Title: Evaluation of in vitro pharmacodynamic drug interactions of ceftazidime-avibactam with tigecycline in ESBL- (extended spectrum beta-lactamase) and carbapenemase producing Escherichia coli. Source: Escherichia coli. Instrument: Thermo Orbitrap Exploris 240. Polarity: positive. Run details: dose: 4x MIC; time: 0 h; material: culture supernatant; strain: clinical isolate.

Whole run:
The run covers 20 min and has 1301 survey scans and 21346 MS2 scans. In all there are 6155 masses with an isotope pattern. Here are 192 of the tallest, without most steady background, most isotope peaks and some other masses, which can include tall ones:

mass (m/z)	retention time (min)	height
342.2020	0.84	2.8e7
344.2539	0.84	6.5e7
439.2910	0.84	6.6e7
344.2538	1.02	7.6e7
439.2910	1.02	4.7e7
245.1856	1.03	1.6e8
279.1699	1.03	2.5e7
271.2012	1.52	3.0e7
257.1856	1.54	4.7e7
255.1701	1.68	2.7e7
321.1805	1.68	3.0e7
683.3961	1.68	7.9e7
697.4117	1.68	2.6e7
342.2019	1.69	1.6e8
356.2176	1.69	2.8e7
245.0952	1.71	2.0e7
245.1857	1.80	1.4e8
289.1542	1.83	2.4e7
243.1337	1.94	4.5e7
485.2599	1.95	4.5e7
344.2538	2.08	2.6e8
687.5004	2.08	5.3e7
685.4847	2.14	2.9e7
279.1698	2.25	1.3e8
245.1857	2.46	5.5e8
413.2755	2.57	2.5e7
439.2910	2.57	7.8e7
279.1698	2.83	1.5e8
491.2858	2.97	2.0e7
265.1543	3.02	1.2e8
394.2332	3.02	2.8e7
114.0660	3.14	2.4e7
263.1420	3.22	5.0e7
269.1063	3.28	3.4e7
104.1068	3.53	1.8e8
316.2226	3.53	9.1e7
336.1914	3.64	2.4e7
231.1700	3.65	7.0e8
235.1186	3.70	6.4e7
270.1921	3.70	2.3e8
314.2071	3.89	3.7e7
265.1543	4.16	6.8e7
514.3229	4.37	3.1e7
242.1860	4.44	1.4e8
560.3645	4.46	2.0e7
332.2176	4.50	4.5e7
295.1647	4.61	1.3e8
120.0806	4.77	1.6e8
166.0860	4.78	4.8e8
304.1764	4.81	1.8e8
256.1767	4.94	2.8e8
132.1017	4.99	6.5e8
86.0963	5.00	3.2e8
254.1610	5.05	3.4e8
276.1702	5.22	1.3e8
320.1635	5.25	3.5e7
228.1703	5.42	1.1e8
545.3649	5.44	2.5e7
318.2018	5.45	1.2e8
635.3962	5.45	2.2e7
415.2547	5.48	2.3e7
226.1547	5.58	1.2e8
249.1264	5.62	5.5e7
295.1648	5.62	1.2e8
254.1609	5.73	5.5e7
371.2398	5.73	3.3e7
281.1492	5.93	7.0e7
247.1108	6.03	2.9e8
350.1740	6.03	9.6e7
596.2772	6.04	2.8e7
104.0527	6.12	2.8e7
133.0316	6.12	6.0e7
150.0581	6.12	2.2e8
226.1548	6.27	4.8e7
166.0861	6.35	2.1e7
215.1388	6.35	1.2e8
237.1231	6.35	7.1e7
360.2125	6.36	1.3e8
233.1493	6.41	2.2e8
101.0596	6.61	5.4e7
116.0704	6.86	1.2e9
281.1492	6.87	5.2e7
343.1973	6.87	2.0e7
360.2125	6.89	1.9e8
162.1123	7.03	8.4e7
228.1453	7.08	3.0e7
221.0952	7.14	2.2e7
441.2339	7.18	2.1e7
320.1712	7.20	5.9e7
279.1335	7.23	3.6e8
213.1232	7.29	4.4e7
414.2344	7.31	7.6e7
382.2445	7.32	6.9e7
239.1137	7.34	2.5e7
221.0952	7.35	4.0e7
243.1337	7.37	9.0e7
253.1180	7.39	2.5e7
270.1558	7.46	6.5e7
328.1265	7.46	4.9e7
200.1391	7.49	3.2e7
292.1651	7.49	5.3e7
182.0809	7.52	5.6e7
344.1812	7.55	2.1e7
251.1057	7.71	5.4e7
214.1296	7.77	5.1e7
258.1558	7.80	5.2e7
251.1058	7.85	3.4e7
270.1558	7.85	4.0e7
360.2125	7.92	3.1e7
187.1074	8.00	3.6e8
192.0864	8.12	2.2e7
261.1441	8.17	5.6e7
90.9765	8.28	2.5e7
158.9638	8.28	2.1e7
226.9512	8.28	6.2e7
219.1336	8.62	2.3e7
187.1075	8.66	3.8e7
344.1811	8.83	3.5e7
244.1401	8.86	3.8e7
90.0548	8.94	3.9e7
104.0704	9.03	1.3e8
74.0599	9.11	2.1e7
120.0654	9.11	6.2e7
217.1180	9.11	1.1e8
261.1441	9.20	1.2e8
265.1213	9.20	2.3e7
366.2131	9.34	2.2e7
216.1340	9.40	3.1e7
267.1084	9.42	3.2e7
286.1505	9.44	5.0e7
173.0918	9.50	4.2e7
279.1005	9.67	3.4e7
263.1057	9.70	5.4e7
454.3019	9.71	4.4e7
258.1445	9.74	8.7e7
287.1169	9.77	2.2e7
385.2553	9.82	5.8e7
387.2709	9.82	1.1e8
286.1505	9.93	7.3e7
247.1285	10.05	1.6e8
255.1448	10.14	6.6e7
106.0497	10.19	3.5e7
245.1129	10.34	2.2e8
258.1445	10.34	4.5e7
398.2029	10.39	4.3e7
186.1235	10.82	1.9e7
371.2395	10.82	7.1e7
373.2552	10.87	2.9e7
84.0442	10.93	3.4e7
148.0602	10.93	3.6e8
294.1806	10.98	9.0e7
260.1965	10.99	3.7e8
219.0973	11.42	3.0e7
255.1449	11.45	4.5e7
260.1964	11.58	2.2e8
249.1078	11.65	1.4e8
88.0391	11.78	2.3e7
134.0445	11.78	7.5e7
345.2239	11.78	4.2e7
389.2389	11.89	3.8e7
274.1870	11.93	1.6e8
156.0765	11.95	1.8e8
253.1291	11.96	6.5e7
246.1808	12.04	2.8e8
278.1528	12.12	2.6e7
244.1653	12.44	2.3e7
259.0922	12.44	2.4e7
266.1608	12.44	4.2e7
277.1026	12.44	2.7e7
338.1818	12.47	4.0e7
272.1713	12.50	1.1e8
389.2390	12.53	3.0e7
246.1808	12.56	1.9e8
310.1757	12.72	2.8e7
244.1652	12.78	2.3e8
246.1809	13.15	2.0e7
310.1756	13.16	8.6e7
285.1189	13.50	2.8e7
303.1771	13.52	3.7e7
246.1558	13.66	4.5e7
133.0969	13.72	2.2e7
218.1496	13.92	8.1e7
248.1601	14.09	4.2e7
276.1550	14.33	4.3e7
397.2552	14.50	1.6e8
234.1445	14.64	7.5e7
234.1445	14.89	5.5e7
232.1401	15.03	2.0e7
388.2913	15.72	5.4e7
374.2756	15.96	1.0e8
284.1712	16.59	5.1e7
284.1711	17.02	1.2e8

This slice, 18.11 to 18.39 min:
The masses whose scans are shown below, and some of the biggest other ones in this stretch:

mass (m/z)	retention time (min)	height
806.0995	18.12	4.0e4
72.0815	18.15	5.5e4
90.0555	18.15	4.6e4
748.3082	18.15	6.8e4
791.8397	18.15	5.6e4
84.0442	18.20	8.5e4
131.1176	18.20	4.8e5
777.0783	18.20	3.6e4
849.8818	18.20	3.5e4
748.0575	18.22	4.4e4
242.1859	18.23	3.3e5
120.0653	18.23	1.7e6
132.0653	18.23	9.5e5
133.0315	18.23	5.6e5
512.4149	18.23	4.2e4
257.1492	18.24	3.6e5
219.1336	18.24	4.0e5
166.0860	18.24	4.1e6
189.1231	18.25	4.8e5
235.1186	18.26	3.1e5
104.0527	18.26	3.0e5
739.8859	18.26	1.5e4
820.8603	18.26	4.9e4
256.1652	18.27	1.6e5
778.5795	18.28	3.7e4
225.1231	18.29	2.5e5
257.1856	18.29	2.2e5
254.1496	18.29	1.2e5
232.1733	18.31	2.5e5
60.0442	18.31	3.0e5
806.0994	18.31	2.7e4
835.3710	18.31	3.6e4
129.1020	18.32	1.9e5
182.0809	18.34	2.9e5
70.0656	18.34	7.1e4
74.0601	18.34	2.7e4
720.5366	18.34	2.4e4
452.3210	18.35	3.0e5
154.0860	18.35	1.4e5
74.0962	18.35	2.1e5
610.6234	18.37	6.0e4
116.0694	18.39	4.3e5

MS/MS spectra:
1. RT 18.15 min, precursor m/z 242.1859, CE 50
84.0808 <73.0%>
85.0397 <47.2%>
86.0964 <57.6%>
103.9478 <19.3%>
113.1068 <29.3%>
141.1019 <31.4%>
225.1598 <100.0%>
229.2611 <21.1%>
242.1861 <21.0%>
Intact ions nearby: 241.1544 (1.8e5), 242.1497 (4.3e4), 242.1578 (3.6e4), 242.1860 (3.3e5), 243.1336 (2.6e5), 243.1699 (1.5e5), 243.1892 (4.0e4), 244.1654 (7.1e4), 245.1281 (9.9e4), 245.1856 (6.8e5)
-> C12H24N3O2+; most likely C12H23N3O2 as [M+H]+. No structure assigned. (p = 0.72).
Peak assignments: 242.1861 precursor; 225.1598 C12H21N2O2+ (NH3 lost); 141.1019 C7H13N2O+ (C5H11NO lost); 113.1068 C6H13N2+ (C6H11NO2 lost); 86.0964 C5H12N+ (C7H12N2O2 lost); 85.0397 C3H5N2O+ (C9H19NO lost); 84.0808 C5H10N+ (C7H14N2O2 lost)
Ranked candidates for C12H23N3O2 [M+H]+: 3-(4-aminobutyl)-6-(2-methylpropyl)piperazine-2,5-dione, CC(C)CC1NC(=O)C(CCCCN)NC1=O, p=0.34; 3-(4-aminobutyl)-6-[(2S)-butan-2-yl]piperazine-2,5-dione, CCC(C)C1NC(=O)C(CCCCN)NC1=O (in silico), p=0.12; none of these, p=0.54

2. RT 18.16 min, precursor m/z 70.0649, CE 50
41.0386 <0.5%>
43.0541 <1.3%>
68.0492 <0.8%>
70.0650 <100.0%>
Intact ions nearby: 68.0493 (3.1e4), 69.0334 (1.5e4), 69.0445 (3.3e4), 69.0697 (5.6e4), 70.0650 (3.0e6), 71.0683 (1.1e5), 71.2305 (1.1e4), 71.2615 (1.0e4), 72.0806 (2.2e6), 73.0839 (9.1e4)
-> The ion is C4H8N+. (p = 0.99).
Peak assignments: 70.0650 precursor; 43.0541 C3H7+ (HCN lost); 41.0386 C3H5+ (CH3N lost)

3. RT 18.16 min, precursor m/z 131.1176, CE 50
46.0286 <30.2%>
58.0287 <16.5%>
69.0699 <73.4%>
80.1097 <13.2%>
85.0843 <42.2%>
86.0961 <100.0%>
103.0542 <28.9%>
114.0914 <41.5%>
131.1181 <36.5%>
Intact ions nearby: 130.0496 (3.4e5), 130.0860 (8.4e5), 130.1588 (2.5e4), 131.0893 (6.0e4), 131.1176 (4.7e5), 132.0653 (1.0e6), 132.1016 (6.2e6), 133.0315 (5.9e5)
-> C6H15N2O+; most likely C6H14N2O as [M+H]+. No structure assigned. (p = 0.96). Class: Carboxylic acids and derivatives.
Peak assignments: 131.1181 precursor; 114.0914 C6H12NO+ (NH3 lost); 86.0961 C5H12N+ (CH3NO lost); 69.0699 C5H9+ (CH6N2O lost); 58.0287 C2H4NO+ (C4H11N lost); 46.0286 CH4NO+ (C5H11N lost)
Ranked candidates for C6H14N2O [M+H]+: N-(5-aminopentyl)formamide, NCCCCCNC=O, p=0.45; none of these, p=0.55

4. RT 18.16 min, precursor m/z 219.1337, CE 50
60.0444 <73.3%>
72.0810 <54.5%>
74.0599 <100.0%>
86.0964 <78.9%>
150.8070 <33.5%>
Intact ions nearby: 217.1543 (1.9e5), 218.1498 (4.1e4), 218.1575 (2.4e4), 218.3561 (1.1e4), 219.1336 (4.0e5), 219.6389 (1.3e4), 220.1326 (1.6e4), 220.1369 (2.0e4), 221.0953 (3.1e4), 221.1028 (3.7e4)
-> C9H19N2O4+; most likely C9H18N2O4 as [M+H]+. No structure assigned. (p = 0.99). Class: Carboxylic acids and derivatives.
Peak assignments: 86.0964 C5H12N+ (C4H7NO4 lost); 74.0599 C3H8NO+ (C6H11NO3 lost); 72.0810 C4H10N+ (C5H9NO4 lost); 60.0444 C2H6NO+ (C7H13NO3 lost)

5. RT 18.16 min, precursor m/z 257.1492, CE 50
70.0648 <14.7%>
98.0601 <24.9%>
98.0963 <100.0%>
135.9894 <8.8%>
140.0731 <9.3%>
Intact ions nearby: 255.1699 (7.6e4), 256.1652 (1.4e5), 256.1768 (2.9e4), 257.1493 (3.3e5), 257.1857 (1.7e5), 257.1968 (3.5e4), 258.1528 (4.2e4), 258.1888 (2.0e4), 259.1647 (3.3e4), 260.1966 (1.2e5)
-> C12H21N2O4+; most likely C12H20N2O4 as [M+H]+. No structure assigned. (p = 0.74). Class: Carboxylic acids and derivatives.
Peak assignments: 98.0963 C6H12N+ (C6H9NO4 lost); 98.0601 C5H8NO+ (C7H13NO3 lost); 70.0648 C4H8N+ (C8H13NO4 lost)
Ranked candidates for C12H20N2O4 [M+H]+: CCC(C)C(NC(=O)CN1CCCC1=O)C(=O)O, p=0.10; CC(C)CC(NC(=O)C1CCCN1C=O)C(=O)O (in silico), p=0.06; CCC(C)C(NC(=O)C1CCCN1C=O)C(=O)O (in silico), p=0.05; CC(C)CC(NC(=O)CN1CCCC1=O)C(=O)O, p=0.03; none of these, p=0.76

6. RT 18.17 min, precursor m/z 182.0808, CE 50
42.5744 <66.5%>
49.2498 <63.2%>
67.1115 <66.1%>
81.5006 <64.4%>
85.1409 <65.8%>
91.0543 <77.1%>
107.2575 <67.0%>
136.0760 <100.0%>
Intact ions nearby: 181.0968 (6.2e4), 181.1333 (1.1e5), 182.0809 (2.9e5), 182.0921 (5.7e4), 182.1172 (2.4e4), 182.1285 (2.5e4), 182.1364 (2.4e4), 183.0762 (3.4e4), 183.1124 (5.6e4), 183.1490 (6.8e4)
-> The ion is C9H12NO3+. This scan alone may not settle the call. Some main peaks are unassigned, so the spectrum may be mixed.

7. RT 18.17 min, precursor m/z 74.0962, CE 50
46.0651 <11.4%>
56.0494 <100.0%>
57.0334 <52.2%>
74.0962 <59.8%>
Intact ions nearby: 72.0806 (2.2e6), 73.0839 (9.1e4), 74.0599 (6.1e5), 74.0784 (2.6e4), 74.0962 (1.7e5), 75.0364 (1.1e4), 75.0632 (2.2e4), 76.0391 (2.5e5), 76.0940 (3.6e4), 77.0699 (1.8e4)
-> Tentative composition C4H12N+. The spectrum may be mixed.

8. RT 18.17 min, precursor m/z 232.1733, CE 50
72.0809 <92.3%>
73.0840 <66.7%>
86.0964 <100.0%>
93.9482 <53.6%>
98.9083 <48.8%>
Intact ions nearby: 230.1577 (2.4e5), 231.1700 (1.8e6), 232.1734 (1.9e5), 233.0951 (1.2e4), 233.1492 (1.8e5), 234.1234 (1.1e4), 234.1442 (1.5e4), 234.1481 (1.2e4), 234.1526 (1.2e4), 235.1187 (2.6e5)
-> [M+H]+ of C11H22N2O3; a weak lead is ValylIsoleucine, CCC(C)C(NC(=O)C(N)C(C)C)C(=O)O or something close to it. (p = 0.51) Class: Carboxylic acids and derivatives. The selected precursor is its M+1 isotope peak.

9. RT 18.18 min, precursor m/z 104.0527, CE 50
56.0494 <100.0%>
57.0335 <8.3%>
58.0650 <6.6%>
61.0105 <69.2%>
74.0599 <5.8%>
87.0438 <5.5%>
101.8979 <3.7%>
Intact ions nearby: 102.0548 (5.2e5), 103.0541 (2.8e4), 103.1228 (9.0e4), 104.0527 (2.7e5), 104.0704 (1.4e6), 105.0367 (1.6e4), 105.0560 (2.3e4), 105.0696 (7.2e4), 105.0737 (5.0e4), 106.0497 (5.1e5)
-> The ion is C4H10NS+. May be an in-source fragment. (p = 1.00).
Peak assignments: 61.0105 C2H5S+ (C2H5N lost); 58.0650 C3H8N+ (CH2S lost); 56.0494 C3H6N+ (CH4S lost)

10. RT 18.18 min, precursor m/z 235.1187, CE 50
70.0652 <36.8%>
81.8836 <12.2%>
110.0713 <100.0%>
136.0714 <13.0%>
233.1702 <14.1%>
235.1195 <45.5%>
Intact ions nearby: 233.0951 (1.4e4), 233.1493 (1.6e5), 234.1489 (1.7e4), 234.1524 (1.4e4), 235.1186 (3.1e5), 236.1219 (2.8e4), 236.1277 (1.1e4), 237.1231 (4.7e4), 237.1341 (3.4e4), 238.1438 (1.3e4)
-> [M+H]+ of C11H14N4O2, probably Cyclo(his-pro), O=C1C(Cc2cnc[nH]2)N=C(O)C2CCCN12. (p = 0.76). Class: Carboxylic acids and derivatives.
Peak assignments: 235.1195 precursor; 110.0713 C5H8N3+ histidine immonium; 70.0652 C4H8N+ pyrrolinium (proline/pyrrolidine immonium)
Ranked candidates for C11H14N4O2 [M+H]+: Cyclo(his-pro), O=C1C(Cc2cnc[nH]2)N=C(O)C2CCCN12, p=0.76; none of these, p=0.24

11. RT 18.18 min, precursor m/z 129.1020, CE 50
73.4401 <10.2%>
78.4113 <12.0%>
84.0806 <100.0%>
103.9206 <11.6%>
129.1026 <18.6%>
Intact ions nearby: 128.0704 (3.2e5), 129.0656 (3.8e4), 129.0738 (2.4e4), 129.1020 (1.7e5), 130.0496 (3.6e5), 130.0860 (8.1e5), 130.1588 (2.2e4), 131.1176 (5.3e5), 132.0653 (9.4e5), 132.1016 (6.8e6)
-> C6H13N2O+; most likely C6H12N2O as [M+H]+. No structure assigned. (p = 0.80). Class: Carboxylic acids and derivatives. This scan alone may not settle the call.
Peak assignments: 129.1026 precursor; 84.0806 C5H10N+ (CH3NO lost)
Ranked candidates for C6H12N2O [M+H]+: NC1CCCCNC1=O, p=0.31; none of these, p=0.69

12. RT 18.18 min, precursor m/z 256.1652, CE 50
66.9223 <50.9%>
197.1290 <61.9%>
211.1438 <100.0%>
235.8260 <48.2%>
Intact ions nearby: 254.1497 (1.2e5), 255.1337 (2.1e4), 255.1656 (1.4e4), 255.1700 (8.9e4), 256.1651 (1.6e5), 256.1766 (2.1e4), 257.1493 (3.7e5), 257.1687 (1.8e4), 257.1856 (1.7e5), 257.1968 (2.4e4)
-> Tentative composition C12H22N3O3+. (p = 0.61). Class: Carboxylic acids and derivatives.
Peak assignments: 211.1438 C11H19N2O2+ (CH3NO lost); 197.1290 C10H17N2O2+ (C2H5NO lost)

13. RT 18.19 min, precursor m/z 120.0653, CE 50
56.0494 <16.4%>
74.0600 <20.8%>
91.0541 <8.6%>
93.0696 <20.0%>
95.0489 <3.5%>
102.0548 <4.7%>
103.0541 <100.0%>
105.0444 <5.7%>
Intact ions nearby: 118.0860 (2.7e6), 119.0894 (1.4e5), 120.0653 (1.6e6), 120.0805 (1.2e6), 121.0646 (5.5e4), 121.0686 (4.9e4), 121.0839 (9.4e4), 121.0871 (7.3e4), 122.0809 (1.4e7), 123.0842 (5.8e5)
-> The ion is C4H10NO3+.

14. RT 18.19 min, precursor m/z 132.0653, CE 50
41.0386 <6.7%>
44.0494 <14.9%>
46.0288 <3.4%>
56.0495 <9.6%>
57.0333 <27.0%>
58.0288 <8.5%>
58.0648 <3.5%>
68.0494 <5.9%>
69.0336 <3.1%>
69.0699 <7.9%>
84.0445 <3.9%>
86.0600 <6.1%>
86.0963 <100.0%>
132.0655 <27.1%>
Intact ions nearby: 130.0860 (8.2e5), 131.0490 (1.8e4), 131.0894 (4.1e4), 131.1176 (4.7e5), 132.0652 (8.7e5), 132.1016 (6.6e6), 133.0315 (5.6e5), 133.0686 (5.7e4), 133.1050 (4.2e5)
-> The ion is C5H10NO3+. Some main peaks are unassigned, so the spectrum may be mixed. The spectrum may be mixed.

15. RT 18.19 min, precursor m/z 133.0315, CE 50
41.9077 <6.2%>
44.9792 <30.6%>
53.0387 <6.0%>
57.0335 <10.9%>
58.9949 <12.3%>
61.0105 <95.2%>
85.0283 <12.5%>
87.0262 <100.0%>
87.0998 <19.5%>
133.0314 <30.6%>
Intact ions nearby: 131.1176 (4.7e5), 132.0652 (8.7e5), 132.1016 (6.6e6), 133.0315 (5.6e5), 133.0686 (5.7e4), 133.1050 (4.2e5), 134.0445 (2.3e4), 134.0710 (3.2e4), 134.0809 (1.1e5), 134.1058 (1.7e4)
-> The ion is C5H9O2S+. (p = 1.00).
Peak assignments: 133.0314 precursor; 87.0262 C4H7S+ (CH2O2 lost); 85.0283 C4H5O2+ (CH4S lost); 61.0105 C2H5S+ (C3H4O2 lost); 58.9949 C2H3S+ (C3H6O2 lost); 57.0335 C3H5O+ (C2H4OS lost); 53.0387 C4H5+ (CH4O2S lost); 44.9792 CHS+ (C4H8O2 lost)

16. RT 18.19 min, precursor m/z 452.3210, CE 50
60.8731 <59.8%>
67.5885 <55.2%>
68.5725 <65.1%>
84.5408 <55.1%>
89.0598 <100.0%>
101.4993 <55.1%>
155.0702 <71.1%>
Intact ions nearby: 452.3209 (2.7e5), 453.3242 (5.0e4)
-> The ion is C22H46NO8+. This scan alone may not settle the call. Some main peaks are unassigned, so the spectrum may be mixed.

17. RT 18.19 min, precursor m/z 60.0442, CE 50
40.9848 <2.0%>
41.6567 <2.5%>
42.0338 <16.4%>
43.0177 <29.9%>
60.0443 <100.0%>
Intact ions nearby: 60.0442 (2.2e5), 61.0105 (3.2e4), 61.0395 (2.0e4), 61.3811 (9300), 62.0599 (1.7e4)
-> The ion is C2H6NO+. May be an in-source fragment. (p = 0.99).
Peak assignments: 60.0443 precursor; 43.0177 C2H3O+ (NH3 lost); 42.0338 C2H4N+ (H2O lost)

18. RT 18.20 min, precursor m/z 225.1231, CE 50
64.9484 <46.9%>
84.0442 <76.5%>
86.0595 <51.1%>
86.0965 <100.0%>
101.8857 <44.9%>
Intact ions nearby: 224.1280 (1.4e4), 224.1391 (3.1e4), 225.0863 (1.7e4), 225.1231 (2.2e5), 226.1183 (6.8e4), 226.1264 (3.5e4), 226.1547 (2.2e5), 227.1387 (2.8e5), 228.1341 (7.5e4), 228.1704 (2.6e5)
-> The ion is C11H17N2O3+. (p = 0.96). Class: Carboxylic acids and derivatives.
Peak assignments: 86.0965 C5H12N+ (C6H5NO3 lost); 86.0595 C4H8NO+ (C7H9NO2 lost); 84.0442 C4H6NO+ (C7H11NO2 lost)
Ranked candidates: Pyroglutamylleucine, CC(C)CC(NC(=O)C1CCC(=O)N1)C(=O)O as [M+H-H2O]+, p=0.15; 5-[2-oxo-3-(5-oxopyrrolidin-2-yl)propyl]pyrrolidin-2-one, O=C(CC1CCC(=O)N1)CC1CCC(=O)N1 as [M+H]+, p=0.04; none of these, p=0.81

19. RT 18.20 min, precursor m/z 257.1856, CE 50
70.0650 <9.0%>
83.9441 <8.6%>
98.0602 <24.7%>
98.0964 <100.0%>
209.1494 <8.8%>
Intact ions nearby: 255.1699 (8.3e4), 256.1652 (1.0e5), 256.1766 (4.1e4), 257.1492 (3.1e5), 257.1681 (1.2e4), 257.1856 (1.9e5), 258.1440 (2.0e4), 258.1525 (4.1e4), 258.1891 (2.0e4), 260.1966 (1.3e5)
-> C13H25N2O3+; most likely C13H24N2O3 as [M+H]+. No structure assigned. (p = 0.84) Class: Carboxylic acids and derivatives. The spectrum may be mixed.
Peak assignments: 98.0964 C6H12N+ (C7H13NO3 lost); 98.0602 C5H8NO+ (C8H17NO2 lost); 70.0650 C4H8N+ (C9H17NO3 lost)

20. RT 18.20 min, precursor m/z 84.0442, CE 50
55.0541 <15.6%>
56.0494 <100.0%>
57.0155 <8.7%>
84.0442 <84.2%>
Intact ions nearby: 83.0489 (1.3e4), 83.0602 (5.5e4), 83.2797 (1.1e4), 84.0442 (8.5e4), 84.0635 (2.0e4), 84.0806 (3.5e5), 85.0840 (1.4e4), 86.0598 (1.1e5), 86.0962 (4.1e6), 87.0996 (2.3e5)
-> The ion is C4H6NO+. May be an in-source fragment. (p = 0.97).
Peak assignments: 84.0442 precursor; 56.0494 C3H6N+ (CO lost)

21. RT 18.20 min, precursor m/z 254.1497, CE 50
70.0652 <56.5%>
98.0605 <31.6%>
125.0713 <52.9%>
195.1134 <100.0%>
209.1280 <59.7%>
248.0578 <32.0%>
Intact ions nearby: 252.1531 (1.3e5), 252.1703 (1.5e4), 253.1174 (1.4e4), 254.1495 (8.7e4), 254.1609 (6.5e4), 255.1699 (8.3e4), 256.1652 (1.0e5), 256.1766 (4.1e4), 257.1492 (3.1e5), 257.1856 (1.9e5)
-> Tentative composition C12H20N3O3+. (p = 0.70).
Peak assignments: 209.1280 C11H17N2O2+ (CH3NO lost); 195.1134 C10H15N2O2+ (C2H5NO lost); 125.0713 C6H9N2O+ (C6H11NO2 lost); 98.0605 C5H8NO+ (C7H12N2O2 lost); 70.0652 C4H8N+ (C8H12N2O3 lost)

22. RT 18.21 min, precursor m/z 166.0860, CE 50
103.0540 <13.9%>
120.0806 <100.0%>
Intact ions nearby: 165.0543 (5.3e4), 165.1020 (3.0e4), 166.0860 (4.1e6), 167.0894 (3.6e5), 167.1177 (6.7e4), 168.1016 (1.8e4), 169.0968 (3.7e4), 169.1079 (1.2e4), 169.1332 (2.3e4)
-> Phenylalanine, C9H11NO2, [M+H]+, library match (level 2). SMILES C(=O)(O)C(N)Cc1ccccc1. Belongs to Organic acids and derivatives / Carboxylic acids and derivatives.
Peak assignments: 120.0806 C8H10N+ (CH2O2 lost); 103.0540 C8H7+ (CH5NO2 lost)

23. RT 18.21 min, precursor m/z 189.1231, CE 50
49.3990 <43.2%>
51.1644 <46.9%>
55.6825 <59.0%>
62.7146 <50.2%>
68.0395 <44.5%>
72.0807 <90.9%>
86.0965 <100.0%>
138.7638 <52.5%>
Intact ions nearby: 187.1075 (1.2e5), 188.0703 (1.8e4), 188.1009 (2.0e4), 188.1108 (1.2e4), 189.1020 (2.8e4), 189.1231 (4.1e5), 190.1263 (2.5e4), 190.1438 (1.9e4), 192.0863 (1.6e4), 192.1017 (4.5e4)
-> C8H17N2O3+; most likely C8H16N2O3 as [M+H]+. No structure assigned. Some main peaks are unassigned, so the spectrum may be mixed.

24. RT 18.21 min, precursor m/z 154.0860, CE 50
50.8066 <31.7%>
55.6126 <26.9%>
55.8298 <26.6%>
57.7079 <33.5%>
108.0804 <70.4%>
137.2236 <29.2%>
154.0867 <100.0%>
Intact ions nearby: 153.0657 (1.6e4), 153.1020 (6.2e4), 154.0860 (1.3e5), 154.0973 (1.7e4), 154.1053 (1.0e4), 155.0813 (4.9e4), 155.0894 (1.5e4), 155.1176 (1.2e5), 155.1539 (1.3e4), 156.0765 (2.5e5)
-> The ion is C8H12NO2+. This scan alone may not settle the call.

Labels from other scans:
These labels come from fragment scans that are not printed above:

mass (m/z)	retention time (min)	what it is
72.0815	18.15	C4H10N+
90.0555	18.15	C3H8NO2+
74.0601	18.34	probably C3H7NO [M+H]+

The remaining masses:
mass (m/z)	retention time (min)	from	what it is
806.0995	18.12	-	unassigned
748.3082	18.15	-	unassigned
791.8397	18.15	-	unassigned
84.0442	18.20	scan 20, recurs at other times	C4H6NO+ (perhaps background, or a peak's tail)
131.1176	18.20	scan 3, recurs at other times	probably C6H14N2O [M+H]+ (perhaps background, or a peak's tail)
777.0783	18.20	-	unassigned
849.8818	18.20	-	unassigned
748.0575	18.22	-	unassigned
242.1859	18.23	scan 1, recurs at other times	probably C12H23N3O2 [M+H]+ (perhaps background, or a peak's tail)
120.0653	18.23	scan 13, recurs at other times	probably C4H10NO3+ (perhaps background, or a peak's tail)
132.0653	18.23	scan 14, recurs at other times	probably C5H10NO3+ (the spectrum may be mixed) (perhaps background, or a peak's tail)
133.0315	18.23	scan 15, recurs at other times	C5H9O2S+ (perhaps background, or a peak's tail)
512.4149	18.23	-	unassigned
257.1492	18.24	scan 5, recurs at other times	probably C12H20N2O4 [M+H]+ (perhaps background, or a peak's tail)
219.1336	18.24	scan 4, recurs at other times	probably C9H18N2O4 [M+H]+ (perhaps background, or a peak's tail)
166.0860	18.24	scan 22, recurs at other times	putatively Phenylalanine, C9H11NO2 [M+H]+ (perhaps background, or a peak's tail)
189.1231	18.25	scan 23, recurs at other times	probably C8H16N2O3 [M+H]+ (the spectrum may be mixed) (perhaps background, or a peak's tail)
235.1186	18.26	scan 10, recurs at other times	likely Cyclo(his-pro), C11H14N4O2 [M+H]+ (perhaps background, or a peak's tail)
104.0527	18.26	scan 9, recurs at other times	C4H10NS+ (perhaps background, or a peak's tail)
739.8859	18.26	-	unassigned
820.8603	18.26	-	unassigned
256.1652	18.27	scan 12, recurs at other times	tentatively C12H22N3O3+ (perhaps background, or a peak's tail)
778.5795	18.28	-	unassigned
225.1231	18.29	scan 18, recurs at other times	C11H17N2O3+ (perhaps background, or a peak's tail)
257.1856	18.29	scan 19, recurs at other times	probably C13H24N2O3 [M+H]+ (the spectrum may be mixed) (perhaps background, or a peak's tail)
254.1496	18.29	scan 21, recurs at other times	tentatively C12H20N3O3+ (perhaps background, or a peak's tail)
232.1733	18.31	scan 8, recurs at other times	perhaps an isotope peak of C11H23N2O3+ (perhaps background, or a peak's tail)
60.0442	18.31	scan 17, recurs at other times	C2H6NO+ (perhaps background, or a peak's tail)
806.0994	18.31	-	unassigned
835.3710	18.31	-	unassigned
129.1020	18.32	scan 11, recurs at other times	probably C6H12N2O [M+H]+ (perhaps background, or a peak's tail)
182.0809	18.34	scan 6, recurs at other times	probably C9H12NO3+ (the spectrum may be mixed) (perhaps background, or a peak's tail)
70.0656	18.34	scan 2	C4H8N+
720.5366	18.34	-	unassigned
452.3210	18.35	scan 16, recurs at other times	probably C22H46NO8+ (the spectrum may be mixed) (perhaps background, or a peak's tail)
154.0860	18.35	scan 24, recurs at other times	probably C8H12NO2+ (perhaps background, or a peak's tail)
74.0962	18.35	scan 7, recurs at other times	tentatively C4H12N+ (the spectrum may be mixed) (perhaps background, or a peak's tail)
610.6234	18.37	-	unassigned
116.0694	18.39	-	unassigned